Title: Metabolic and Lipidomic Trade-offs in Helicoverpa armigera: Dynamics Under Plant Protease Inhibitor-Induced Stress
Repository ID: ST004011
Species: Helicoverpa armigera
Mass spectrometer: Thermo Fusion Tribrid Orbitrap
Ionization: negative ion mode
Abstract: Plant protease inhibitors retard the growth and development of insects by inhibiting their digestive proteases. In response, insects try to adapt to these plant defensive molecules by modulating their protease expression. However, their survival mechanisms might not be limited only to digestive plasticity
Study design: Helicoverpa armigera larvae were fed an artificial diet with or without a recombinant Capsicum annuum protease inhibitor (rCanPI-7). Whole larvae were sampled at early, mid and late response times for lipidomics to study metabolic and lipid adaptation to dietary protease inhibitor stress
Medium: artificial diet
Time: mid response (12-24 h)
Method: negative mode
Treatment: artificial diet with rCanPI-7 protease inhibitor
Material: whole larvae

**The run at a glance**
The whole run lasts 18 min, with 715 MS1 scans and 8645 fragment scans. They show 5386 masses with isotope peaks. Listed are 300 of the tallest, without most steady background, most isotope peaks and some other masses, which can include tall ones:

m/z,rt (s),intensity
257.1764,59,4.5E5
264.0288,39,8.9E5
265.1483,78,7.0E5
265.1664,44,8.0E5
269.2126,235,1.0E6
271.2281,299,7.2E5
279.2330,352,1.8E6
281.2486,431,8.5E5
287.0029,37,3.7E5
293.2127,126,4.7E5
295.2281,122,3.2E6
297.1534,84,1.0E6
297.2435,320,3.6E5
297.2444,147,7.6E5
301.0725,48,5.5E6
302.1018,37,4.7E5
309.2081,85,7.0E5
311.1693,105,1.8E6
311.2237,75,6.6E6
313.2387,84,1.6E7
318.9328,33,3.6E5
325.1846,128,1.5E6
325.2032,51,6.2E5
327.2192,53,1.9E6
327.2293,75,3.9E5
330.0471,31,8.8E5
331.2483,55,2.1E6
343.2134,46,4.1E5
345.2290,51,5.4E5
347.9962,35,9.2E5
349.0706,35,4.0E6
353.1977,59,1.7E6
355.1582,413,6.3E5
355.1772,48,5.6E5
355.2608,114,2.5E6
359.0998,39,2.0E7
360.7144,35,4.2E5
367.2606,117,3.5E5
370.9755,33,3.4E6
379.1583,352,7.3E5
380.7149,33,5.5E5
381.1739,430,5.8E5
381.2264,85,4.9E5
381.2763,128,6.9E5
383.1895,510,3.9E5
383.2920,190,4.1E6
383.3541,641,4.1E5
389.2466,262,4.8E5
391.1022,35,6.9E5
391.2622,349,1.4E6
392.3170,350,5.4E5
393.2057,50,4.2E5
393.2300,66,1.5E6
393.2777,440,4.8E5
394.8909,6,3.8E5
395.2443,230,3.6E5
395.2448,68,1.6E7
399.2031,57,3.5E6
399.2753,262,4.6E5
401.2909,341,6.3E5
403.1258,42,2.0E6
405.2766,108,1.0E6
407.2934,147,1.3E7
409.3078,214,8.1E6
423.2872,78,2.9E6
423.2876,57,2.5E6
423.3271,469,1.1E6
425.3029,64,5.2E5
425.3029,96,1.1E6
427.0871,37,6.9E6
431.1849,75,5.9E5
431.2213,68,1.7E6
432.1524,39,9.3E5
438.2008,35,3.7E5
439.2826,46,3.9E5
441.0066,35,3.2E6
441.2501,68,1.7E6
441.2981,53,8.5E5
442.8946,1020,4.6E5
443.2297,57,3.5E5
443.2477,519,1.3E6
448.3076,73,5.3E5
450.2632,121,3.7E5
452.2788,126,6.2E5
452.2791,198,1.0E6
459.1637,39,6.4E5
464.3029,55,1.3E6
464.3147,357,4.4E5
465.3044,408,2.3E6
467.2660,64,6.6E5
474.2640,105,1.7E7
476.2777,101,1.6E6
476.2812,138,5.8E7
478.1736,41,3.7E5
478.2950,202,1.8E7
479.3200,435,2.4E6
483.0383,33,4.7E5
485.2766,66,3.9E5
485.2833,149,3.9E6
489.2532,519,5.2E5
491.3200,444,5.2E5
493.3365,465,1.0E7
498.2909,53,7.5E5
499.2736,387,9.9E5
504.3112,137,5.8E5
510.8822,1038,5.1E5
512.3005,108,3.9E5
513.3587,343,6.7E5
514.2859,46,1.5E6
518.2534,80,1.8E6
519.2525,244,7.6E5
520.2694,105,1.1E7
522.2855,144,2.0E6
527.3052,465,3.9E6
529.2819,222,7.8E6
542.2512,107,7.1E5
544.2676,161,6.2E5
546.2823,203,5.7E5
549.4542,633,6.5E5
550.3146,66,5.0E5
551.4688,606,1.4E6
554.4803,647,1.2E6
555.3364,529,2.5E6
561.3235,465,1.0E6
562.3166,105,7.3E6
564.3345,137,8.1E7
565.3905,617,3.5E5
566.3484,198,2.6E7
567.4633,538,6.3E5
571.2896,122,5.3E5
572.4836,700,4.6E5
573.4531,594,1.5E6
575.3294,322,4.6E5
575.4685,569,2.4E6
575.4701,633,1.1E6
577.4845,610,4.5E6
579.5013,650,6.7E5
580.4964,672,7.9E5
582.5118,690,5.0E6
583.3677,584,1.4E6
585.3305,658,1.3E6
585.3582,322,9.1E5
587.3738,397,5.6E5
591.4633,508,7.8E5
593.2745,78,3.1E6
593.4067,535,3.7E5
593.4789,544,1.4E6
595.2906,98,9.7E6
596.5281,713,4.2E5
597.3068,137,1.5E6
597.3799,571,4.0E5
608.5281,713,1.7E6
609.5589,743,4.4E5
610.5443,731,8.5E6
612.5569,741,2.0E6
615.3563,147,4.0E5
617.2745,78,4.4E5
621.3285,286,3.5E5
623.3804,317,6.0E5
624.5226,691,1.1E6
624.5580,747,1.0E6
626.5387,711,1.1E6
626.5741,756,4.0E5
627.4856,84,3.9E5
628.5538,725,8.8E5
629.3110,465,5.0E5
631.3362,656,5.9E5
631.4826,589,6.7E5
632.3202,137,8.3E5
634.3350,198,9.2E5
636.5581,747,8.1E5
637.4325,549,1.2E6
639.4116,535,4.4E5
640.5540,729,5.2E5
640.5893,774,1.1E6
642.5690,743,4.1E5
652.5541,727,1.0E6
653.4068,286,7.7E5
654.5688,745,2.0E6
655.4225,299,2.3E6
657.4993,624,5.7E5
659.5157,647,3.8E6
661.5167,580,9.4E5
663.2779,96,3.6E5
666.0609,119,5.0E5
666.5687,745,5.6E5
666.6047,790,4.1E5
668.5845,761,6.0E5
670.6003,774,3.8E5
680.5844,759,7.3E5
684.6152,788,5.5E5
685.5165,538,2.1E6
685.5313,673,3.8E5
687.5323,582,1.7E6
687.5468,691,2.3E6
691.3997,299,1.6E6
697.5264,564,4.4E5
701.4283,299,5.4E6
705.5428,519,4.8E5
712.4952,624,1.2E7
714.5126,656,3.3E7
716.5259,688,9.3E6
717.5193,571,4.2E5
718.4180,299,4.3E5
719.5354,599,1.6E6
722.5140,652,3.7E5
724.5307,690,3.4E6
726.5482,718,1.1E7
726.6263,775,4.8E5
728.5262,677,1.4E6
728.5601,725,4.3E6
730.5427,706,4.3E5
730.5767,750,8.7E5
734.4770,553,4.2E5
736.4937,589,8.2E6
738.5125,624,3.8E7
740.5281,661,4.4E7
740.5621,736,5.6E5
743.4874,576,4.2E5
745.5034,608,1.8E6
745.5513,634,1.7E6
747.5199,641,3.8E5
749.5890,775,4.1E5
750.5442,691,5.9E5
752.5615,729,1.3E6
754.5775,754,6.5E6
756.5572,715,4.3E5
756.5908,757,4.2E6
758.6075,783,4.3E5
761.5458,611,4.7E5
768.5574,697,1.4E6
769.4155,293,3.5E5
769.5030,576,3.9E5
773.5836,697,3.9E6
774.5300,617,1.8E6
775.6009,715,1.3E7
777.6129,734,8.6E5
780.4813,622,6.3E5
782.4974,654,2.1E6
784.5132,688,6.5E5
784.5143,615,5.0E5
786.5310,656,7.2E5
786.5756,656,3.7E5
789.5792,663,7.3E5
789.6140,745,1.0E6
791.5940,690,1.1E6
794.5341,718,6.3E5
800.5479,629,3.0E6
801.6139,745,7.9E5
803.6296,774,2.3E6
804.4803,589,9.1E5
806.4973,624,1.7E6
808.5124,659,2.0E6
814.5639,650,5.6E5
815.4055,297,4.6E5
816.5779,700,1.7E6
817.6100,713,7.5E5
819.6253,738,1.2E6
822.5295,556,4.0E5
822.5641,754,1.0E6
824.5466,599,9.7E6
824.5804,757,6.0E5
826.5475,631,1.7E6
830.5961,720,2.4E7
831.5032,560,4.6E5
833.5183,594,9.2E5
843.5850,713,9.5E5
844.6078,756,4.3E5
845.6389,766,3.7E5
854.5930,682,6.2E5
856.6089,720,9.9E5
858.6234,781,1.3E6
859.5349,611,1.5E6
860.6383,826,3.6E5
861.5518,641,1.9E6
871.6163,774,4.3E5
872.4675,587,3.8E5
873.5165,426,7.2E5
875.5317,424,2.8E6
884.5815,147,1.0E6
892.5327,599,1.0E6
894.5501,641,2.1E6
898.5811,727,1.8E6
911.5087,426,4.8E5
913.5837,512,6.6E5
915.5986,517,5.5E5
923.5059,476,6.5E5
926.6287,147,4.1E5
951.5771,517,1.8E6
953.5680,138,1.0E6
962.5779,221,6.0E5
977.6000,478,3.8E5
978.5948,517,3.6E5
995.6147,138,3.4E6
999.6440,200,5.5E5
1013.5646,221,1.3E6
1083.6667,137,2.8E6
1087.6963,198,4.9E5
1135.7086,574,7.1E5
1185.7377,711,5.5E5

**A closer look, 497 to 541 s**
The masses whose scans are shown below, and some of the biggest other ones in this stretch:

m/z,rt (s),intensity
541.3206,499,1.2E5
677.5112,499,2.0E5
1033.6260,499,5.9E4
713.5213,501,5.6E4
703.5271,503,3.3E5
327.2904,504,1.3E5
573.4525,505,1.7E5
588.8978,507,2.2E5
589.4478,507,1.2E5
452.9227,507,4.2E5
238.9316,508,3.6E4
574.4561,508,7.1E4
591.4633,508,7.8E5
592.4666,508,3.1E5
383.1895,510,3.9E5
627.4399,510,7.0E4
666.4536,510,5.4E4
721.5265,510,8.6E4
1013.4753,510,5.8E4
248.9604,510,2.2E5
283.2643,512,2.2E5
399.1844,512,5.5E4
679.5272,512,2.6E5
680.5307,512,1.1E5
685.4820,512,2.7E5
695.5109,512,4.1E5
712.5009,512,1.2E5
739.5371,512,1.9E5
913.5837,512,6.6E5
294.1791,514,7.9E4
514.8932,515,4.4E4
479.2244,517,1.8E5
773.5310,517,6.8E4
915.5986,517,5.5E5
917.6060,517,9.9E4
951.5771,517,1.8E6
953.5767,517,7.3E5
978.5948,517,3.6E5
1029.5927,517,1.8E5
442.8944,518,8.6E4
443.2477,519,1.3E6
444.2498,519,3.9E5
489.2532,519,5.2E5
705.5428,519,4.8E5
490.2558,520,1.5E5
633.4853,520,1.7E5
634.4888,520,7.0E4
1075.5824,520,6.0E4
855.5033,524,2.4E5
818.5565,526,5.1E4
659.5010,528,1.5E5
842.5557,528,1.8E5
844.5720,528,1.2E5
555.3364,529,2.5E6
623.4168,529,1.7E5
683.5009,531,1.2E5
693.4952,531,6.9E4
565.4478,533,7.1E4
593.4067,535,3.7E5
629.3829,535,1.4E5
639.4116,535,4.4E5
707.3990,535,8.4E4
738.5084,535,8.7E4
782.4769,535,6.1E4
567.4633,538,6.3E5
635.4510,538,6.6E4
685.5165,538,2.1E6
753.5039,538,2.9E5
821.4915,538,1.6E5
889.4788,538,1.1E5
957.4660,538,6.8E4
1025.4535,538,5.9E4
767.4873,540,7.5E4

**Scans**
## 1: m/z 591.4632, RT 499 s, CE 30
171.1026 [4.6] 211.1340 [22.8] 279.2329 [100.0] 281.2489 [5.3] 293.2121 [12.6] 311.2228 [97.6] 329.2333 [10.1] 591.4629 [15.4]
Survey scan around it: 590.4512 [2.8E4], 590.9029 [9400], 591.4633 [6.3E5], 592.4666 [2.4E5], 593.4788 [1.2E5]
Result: Composition C36H63O6-; not identified further. (p = 1.00). Likely class: Fatty Acyls.
Assigned peaks:
591.4629 = precursor
329.2333 = C18H33O5-
311.2228 = C18H31O4-
293.2121 = C18H29O3-
281.2489 = C18H33O2-
279.2329 = C18H31O2-
211.1340 = C12H19O3-
171.1026 = C9H15O3-

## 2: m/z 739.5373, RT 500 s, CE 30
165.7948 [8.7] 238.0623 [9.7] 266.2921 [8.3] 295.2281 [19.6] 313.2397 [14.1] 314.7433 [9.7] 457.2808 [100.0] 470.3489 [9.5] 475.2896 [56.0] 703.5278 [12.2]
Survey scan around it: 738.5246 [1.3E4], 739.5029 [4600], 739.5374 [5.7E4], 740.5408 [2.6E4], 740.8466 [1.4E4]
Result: Ion C42H75O10-, likely [M-H]- of C42H76O10; structure open. (p = 0.91).
Assigned peaks:
475.2896 = C24H43O9-
457.2808 = C24H41O8-
313.2397 = C18H33O4-
295.2281 = C18H31O3-

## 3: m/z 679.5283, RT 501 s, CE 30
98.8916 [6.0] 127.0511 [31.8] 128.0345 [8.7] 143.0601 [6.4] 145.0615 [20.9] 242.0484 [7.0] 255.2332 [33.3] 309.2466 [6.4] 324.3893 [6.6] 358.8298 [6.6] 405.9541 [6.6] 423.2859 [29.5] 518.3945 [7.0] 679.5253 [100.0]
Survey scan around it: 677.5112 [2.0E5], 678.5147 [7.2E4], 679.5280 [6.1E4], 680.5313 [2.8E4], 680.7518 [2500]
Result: Composition C39H71N2O7-; not identified further. (p = 0.97). Likely class: Carboxylic acids and derivatives.
Assigned peaks:
679.5253 = precursor
423.2859 = C23H39N2O5-
309.2466 = C22H31N-•
255.2332 = C16H31O2-
145.0615 = C5H9N2O3-
128.0345 = C5H6NO3-
127.0511 = C5H7N2O2-

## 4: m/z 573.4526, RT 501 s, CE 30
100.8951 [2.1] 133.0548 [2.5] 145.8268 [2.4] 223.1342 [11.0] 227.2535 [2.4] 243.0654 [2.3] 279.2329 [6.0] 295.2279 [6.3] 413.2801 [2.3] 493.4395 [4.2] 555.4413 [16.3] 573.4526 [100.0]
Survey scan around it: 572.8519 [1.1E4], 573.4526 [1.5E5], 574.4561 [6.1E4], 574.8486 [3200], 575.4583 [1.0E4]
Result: Ion C36H61O5-, likely [M-H]- of C36H62O5; structure open. (p = 0.83).
Assigned peaks:
573.4526 = precursor
555.4413 = C36H59O4- loss of H2O
493.4395 = C35H57O- loss of CH4O4
295.2279 = C18H31O3-
279.2329 = C18H31O2-
223.1342 = C13H19O3-

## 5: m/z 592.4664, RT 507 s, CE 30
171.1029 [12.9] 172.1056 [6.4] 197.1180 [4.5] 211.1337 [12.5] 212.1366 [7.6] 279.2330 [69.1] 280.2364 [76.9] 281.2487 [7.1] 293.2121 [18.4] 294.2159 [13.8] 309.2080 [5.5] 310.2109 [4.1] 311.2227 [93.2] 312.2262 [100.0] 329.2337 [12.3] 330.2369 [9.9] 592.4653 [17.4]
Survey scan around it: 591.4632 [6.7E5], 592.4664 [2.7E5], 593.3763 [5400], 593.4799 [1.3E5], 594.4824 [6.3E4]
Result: Composition C36H63O6-; not identified further. (p = 0.95) Likely class: Fatty Acyls. What was isolated is the M+1 isotope of that ion.

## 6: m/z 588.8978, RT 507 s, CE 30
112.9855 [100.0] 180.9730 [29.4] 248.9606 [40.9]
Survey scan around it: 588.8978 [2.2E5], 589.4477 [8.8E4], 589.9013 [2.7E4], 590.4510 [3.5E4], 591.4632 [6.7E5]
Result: Reads as inorganic or metal-containing ion. (p = 0.80)

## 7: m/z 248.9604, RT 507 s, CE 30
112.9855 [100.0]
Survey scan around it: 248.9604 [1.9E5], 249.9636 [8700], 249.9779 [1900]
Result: Reads as inorganic or metal-containing ion. (p = 0.65)

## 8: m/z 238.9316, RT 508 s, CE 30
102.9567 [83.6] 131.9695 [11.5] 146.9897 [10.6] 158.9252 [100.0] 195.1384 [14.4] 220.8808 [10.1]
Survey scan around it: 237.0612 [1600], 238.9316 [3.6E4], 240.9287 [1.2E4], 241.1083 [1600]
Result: Reads as inorganic or metal-containing ion. This scan alone may not settle the call. (p = 0.78)

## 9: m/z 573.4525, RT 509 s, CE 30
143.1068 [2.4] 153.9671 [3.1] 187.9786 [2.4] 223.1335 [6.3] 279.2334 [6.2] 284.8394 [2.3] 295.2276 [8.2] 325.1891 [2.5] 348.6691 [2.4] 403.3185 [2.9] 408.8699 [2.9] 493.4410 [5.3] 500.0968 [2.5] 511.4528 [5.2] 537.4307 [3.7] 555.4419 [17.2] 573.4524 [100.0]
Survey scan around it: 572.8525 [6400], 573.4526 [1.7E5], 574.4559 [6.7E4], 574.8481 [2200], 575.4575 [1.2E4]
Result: Ion C36H61O5-, likely [M-H]- of C36H62O5; structure open. (p = 0.83).
Assigned peaks:
573.4524 = precursor
555.4419 = C36H59O4- loss of H2O
537.4307 = C36H57O3- loss of 2 H2O
511.4528 = C35H59O2- loss of CH2O3
493.4410 = C35H57O- loss of CH4O4
295.2276 = C18H31O3-
279.2334 = C18H31O2-
223.1335 = C13H19O3-
143.1068 = C8H15O2-

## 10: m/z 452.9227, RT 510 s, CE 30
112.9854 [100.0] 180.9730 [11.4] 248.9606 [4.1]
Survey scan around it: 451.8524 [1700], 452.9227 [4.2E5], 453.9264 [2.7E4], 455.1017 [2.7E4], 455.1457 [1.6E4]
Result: Likely salt cluster ion: C7H7O14Na6-. (p = 0.96)

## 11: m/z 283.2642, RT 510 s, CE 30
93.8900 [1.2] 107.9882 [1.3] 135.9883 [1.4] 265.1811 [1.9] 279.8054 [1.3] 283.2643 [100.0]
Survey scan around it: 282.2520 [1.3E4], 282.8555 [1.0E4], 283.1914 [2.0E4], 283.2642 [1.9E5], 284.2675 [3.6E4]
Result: Tentative composition C18H35O2-.

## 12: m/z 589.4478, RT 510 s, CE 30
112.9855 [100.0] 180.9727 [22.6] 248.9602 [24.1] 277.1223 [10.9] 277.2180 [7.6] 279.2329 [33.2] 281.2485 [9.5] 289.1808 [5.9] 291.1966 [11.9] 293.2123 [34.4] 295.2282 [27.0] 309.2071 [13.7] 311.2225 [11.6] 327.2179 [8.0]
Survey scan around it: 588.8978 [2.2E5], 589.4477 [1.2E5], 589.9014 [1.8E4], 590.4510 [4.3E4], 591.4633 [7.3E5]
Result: Tentative composition C34H62NaO6-. Another ion of the same compound would help confirm this. (p = 0.88) The spectrum may be mixed.
Assigned peaks:
327.2179 = C18H31O5-
311.2225 = C18H31O4-
309.2071 = C18H29O4-
295.2282 = C18H31O3-
293.2123 = C18H29O3-
291.1966 = C18H27O3-
289.1808 = C18H25O3-
281.2485 = C18H33O2-
279.2329 = C18H31O2-
277.2180 = C18H29O2-
112.9855 = C2H2NaO4-

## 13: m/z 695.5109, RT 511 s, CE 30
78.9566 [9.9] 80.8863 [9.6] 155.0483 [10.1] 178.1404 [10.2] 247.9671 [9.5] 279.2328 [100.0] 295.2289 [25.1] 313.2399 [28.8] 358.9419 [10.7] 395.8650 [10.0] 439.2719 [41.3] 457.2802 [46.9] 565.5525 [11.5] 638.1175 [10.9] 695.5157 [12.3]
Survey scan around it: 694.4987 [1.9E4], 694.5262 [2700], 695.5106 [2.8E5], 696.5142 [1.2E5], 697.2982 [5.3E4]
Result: Tentative composition C40H71O9-. Another ion of the same compound would help confirm this. (p = 0.63).
Assigned peaks:
695.5157 = precursor
457.2802 = C24H41O8-
439.2719 = C24H39O7-
313.2399 = C18H33O4-
295.2289 = C18H31O3-
279.2328 = C18H31O2-

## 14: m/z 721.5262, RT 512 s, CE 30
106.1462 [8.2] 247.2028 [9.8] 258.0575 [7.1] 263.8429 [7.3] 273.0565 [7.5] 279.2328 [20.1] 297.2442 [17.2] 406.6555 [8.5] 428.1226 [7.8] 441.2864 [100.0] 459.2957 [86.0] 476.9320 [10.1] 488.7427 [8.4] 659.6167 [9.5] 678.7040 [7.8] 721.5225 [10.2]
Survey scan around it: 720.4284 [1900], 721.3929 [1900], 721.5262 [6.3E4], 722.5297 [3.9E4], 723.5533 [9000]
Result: Tentative composition C42H73O9-. (p = 0.56).
Assigned peaks:
721.5225 = precursor
459.2957 = C24H43O8-
441.2864 = C24H41O7-
297.2442 = C18H33O3-
279.2328 = C18H31O2-

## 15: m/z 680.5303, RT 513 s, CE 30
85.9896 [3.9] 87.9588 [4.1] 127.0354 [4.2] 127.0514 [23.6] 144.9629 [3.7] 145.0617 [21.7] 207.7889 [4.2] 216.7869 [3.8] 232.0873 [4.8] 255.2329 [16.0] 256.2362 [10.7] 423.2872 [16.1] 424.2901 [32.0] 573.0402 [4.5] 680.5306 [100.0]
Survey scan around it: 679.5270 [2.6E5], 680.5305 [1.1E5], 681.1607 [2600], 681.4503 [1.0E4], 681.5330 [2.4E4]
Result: Composition C39H71N2O7-; not identified further. (p = 0.95) Likely class: Carboxylic acids and derivatives. What was isolated is the M+1 isotope of that ion.

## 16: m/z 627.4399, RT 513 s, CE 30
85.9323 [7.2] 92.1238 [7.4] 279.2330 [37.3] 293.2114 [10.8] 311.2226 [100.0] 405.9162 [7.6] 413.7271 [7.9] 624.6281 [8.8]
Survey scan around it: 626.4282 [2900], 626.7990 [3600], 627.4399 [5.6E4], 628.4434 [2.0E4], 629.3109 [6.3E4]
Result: [M+Cl]- of C36H64O6; a weak lead is CCCCCCCCC=CCCCCCCC(OC(=O)CCCCCCCC=CCCCCCCCC(=O)O)C(=O)O or something close to it. (p = 0.52). Likely class: Fatty Acyls. Another ion of the same compound would help confirm this.
Assigned peaks:
311.2226 = C18H31O4-
293.2114 = C18H29O3-
279.2330 = C18H31O2-

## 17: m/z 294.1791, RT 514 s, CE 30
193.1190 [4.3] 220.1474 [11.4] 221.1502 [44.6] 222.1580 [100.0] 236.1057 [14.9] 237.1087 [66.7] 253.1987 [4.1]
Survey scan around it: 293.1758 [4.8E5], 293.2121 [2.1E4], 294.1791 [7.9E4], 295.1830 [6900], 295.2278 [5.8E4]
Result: Composition C17H25O4-; not identified further. What was isolated is the M+1 isotope of that ion.

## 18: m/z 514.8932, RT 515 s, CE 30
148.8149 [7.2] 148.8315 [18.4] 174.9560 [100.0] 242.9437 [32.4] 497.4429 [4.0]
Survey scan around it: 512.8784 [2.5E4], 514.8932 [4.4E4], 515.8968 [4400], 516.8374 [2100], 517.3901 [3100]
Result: Reads as inorganic or metal-containing ion. (p = 0.80)

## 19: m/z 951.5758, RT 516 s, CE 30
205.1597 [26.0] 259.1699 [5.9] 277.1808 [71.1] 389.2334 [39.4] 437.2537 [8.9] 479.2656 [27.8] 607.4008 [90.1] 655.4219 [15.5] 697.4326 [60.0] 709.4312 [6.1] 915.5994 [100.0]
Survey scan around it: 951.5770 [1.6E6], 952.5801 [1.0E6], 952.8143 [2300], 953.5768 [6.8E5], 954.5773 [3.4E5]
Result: Ion C56H84ClO10-, likely [M+Cl]- of C56H84O10; structure open. (p = 0.82).
Assigned peaks:
915.5994 = C56H83O10- loss of HCl
709.4312 = C42H61O9-
697.4326 = C41H61O9-
479.2656 = C26H39O8-
437.2537 = C24H37O7-
389.2334 = C23H33O5-
277.1808 = C17H25O3-
259.1699 = C17H23O2-
205.1597 = C14H21O-
Candidates for C56H84O10 [M+Cl]-, with the chance of each:
0.50 CC(C)(C)c1cc(CCC(=O)OCC(CO)(COC(=O)CCc2cc(C(C)(C)C)c(O)c(C(C)(C)C)c2)COC(=O)CCc2cc(C(C)(C)C)c(O)c(C(C)(C)C)c2)cc(C(C)(C)C)c1O
0.50 not listed

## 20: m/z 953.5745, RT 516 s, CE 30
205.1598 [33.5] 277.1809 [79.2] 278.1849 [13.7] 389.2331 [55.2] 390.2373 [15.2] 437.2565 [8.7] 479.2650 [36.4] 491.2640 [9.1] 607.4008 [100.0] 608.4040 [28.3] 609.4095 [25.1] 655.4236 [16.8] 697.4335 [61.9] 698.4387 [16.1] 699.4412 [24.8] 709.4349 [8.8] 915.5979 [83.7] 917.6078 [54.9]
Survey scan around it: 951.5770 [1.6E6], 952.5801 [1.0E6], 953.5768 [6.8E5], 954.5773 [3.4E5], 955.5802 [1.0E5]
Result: Tentative composition C56H84ClO10-. What was isolated is the M+2 isotope of that ion. (p = 0.60)

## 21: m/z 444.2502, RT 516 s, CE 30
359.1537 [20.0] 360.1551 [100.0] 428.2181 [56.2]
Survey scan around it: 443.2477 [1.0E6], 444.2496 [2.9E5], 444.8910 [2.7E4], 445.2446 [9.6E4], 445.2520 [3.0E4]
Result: Tentative formulas, best first: C24H34N3O5-, score 0.40. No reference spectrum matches.

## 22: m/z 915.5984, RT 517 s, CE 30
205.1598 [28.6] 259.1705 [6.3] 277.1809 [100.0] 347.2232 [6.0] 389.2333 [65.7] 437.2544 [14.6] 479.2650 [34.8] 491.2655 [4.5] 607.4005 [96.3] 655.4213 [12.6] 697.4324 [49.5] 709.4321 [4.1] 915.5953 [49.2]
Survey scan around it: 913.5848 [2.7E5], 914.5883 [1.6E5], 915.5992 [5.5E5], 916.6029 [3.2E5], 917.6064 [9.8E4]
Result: Elutes with scan 19, and together they fit one molecule, C56H84O10, as [M+Cl]- there and [M-H]- here. Tentatively CC(C)(C)c1cc(CCC(=O)OCC(CO)(COC(=O)CCc2cc(C(C)(C)C)c(O)c(C(C)(C)C)c2)COC(=O)CCc2cc(C(C)(C)C)c(O)c(C(C)(C)C)c2)cc(C(C)(C)C)c1O (C56H84O10, [M-H]-). (p = 0.62). Likely class: Benzene and substituted derivatives.
Assigned peaks:
915.5953 = precursor
709.4321 = C42H61O9-
697.4324 = C41H61O9-
655.4213 = C39H59O8-
607.4005 = C38H55O6-
491.2655 = C27H39O8-
479.2650 = C26H39O8-
437.2544 = C24H37O7-
389.2333 = C23H33O5-
347.2232 = C21H31O4-
277.1809 = C17H25O3-
259.1705 = C17H23O2-
205.1598 = C14H21O-
Candidates for C56H84O10 [M-H]-, with the chance of each:
0.62 CC(C)(C)c1cc(CCC(=O)OCC(CO)(COC(=O)CCc2cc(C(C)(C)C)c(O)c(C(C)(C)C)c2)COC(=O)CCc2cc(C(C)(C)C)c(O)c(C(C)(C)C)c2)cc(C(C)(C)C)c1O
0.38 not listed

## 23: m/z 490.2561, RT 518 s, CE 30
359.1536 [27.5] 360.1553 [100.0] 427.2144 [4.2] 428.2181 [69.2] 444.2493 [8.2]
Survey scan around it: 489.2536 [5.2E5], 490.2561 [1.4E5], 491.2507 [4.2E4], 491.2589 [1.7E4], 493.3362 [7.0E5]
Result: Tentative formulas, best first: C25H36N3O7-, score 0.43. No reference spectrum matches.

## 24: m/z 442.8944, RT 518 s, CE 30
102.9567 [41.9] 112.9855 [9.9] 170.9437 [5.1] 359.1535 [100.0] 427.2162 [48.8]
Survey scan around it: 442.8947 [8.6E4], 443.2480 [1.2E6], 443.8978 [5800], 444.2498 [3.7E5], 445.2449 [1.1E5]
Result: Reads as inorganic or metal-containing ion. (p = 0.80) The spectrum may be mixed.

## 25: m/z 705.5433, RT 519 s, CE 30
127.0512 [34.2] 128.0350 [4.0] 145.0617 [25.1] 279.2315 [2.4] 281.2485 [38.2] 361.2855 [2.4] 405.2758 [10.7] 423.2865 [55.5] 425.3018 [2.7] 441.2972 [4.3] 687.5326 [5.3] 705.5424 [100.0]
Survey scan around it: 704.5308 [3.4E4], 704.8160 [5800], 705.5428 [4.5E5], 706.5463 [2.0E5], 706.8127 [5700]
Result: Tentative composition C41H73N2O7-. (p = 0.84). Likely class: Carboxylic acids and derivatives.
Assigned peaks:
705.5424 = precursor
687.5326 = C41H71N2O6- loss of H2O
441.2972 = C23H41N2O6-
425.3018 = C23H41N2O5-
423.2865 = C23H39N2O5-
405.2758 = C23H37N2O4-
361.2855 = C22H37N2O2-
281.2485 = C18H33O2-
279.2315 = C18H31O2-
145.0617 = C5H9N2O3-
128.0350 = C5H6NO3-
127.0512 = C5H7N2O2-

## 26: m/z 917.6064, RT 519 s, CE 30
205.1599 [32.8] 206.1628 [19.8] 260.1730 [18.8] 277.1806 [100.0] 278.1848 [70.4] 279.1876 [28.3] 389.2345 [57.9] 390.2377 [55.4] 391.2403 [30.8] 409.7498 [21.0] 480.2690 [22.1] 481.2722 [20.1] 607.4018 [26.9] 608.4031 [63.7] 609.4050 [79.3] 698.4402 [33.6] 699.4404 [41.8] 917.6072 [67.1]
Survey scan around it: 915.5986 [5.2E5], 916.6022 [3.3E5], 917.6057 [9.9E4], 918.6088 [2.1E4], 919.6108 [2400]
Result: Tentative composition C56H83O10-. What was isolated is the M+2 isotope of that ion.

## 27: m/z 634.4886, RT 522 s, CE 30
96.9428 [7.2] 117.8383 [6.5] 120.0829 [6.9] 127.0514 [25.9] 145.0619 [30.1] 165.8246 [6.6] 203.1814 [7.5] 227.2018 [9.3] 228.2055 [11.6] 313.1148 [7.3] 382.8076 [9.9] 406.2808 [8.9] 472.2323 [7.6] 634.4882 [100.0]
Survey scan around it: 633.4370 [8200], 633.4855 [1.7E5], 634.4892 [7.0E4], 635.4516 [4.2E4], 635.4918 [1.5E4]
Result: Ion C37H65N2O6-, likely [M-H]- of C37H66N2O6; structure open. (p = 0.89) Likely class: Carboxylic acids and derivatives. What was isolated is the M+1 isotope of that ion.

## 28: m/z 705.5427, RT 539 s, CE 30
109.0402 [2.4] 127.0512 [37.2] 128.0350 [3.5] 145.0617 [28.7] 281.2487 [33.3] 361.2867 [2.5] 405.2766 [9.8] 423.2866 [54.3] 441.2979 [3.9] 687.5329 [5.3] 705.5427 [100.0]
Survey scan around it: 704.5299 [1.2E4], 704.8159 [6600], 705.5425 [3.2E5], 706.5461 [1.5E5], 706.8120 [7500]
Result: Tentative composition C41H73N2O7-. (p = 0.84). Likely class: Carboxylic acids and derivatives.
Assigned peaks:
705.5427 = precursor
687.5329 = C41H71N2O6- loss of H2O
441.2979 = C23H41N2O6-
423.2866 = C23H39N2O5-
405.2766 = C23H37N2O4-
361.2867 = C22H37N2O2-
281.2487 = C18H33O2-
145.0617 = C5H9N2O3-
128.0350 = C5H6NO3-
127.0512 = C5H7N2O2-
109.0402 = C5H5N2O-

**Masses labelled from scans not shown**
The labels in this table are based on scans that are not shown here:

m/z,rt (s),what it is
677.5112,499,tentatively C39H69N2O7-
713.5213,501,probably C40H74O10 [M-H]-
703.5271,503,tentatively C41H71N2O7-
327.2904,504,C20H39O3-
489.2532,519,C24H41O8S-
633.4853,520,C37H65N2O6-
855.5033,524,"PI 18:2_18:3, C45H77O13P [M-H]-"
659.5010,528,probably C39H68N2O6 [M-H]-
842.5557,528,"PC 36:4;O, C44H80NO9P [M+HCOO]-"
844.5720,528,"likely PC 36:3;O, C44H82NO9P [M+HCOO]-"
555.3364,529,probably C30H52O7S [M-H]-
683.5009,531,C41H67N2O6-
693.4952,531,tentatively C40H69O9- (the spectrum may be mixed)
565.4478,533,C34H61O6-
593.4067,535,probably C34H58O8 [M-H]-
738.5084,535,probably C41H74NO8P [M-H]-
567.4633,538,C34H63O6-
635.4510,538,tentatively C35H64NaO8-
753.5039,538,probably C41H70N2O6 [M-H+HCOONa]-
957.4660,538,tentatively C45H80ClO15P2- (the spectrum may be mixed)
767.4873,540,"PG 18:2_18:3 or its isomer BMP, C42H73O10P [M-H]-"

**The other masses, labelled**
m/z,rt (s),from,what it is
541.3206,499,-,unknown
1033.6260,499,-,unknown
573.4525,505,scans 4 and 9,probably C36H62O5 [M-H]-
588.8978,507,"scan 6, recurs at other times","probably an inorganic or metal-containing ion (perhaps background, or a peak's tail)"
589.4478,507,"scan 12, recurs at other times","tentatively C34H62NaO6- (the spectrum may be mixed) (perhaps background, or a peak's tail)"
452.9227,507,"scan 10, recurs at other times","probably a salt cluster ion (perhaps background, or a peak's tail)"
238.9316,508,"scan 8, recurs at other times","probably an inorganic or metal-containing ion (perhaps background, or a peak's tail)"
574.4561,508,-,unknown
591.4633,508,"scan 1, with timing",probably [M-H]- of the molecule that gives 627.4399 (C36H64O6)
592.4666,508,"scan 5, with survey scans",probably an isotope peak of 591.4633
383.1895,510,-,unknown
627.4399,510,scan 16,"tentatively CCCCCCCCC=CCCCCCCC(OC(=O)CCCCCCCC=CCCCCCCCC(=O)O)C(=O)O or an isomer, C36H64O6 [M+Cl]-"
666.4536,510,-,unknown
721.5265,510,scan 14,tentatively C42H73O9-
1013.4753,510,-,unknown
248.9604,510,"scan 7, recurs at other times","probably an inorganic or metal-containing ion (perhaps background, or a peak's tail)"
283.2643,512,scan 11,tentatively C18H35O2-
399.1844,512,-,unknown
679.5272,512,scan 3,C39H71N2O7-
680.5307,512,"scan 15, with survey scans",probably an isotope peak of 679.5272
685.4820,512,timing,probably [M+Cl]- of the molecule that gives 695.5109 (tentatively C39H70O7)
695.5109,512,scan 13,"tentatively C40H71O9-, which with 685.4820 and 712.5009 fits [M+HCOO]- of C39H70O7"
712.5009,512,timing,probably [M+NO3]- of the molecule that gives 695.5109 (tentatively C39H70O7)
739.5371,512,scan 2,probably C42H76O10 [M-H]-
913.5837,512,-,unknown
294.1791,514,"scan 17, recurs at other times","perhaps an isotope peak of C17H25O4- (perhaps background, or a peak's tail)"
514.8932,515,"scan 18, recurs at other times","probably an inorganic or metal-containing ion (perhaps background, or a peak's tail)"
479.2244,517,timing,probably [M+Cl]- of the molecule that gives 489.2532 (C23H40O6S)
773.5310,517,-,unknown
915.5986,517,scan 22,"tentatively CC(C)(C)c1cc(CCC(=O)OCC(CO)(COC(=O)CCc2cc(C(C)(C)C)c(O)c(C(C)(C)C)c2)COC(=O)CCc2cc(C(C)(C)C)c(O)c(C(C)(C)C)c2)cc(C(C)(C)C)c1O, C56H84O10 [M-H]-, usually a lab contaminant"
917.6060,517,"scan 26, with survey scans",probably an isotope peak of 915.5986
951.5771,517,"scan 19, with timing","probably [M+Cl]- of the molecule that gives 915.5986 (C56H84O10), usually a lab contaminant"
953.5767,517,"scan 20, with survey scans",probably an isotope peak of 951.5771
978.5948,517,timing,"probably [M+NO3]- of the molecule that gives 915.5986 (C56H84O10), usually a lab contaminant"
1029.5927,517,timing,"probably [M+CF3COO]- of the molecule that gives 915.5986 (C56H84O10), usually a lab contaminant"
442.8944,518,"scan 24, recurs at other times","probably an inorganic or metal-containing ion (perhaps background, or a peak's tail)"
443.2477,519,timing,probably [M-H]- of the molecule that gives 489.2532 (C23H40O6S)
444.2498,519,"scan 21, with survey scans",probably an isotope peak of 443.2477
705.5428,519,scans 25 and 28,tentatively C41H73N2O7-
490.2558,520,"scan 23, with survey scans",probably an isotope peak of 489.2532
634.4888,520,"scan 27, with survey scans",probably an isotope peak of 633.4853
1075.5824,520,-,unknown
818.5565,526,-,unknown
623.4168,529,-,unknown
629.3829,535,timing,probably [M+Cl]- of the molecule that gives 593.4067 (C34H58O8)
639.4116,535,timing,probably [M+HCOO]- of the molecule that gives 593.4067 (C34H58O8)
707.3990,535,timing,probably [M+CF3COO]- of the molecule that gives 593.4067 (C34H58O8)
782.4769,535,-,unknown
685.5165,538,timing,probably [M-H]- of the molecule that gives 753.5039 (C41H70N2O6)
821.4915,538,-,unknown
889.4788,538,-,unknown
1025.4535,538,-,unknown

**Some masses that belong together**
- At 510 s, 2 masses probably come from one molecule, tentatively CCCCCCCCC=CCCCCCCC(OC(=O)CCCCCCCC=CCCCCCCCC(=O)O)C(=O)O or an isomer (C36H64O6): 627.4399 [M+Cl]- and 591.4633 [M-H]-.
- At 512 s, 3 masses probably come from one molecule, C39H70O7: 695.5109 [M+HCOO]-, 685.4820 [M+Cl]- and 712.5009 [M+NO3]-.
- At 517 s, 4 masses probably come from one molecule, tentatively CC(C)(C)c1cc(CCC(=O)OCC(CO)(COC(=O)CCc2cc(C(C)(C)C)c(O)c(C(C)(C)C)c2)COC(=O)CCc2cc(C(C)(C)C)c(O)c(C(C)(C)C)c2)cc(C(C)(C)C)c1O (C56H84O10), usually a lab contaminant: 915.5986 [M-H]-, 951.5771 [M+Cl]-, 978.5948 [M+NO3]- and 1029.5927 [M+CF3COO]-.
- At 519 s, 3 masses probably come from one molecule, C23H40O6S: 489.2532 [M+HCOO]-, 443.2477 [M-H]- and 479.2244 [M+Cl]-.
- At 535 s, 4 masses probably come from one molecule, C34H58O8: 593.4067 [M-H]-, 639.4116 [M+HCOO]-, 629.3829 [M+Cl]- and 707.3990 [M+CF3COO]-.
- At 538 s, 2 masses probably come from one molecule, C41H70N2O6: 753.5039 [M-H+HCOONa]- and 685.5165 [M-H]-.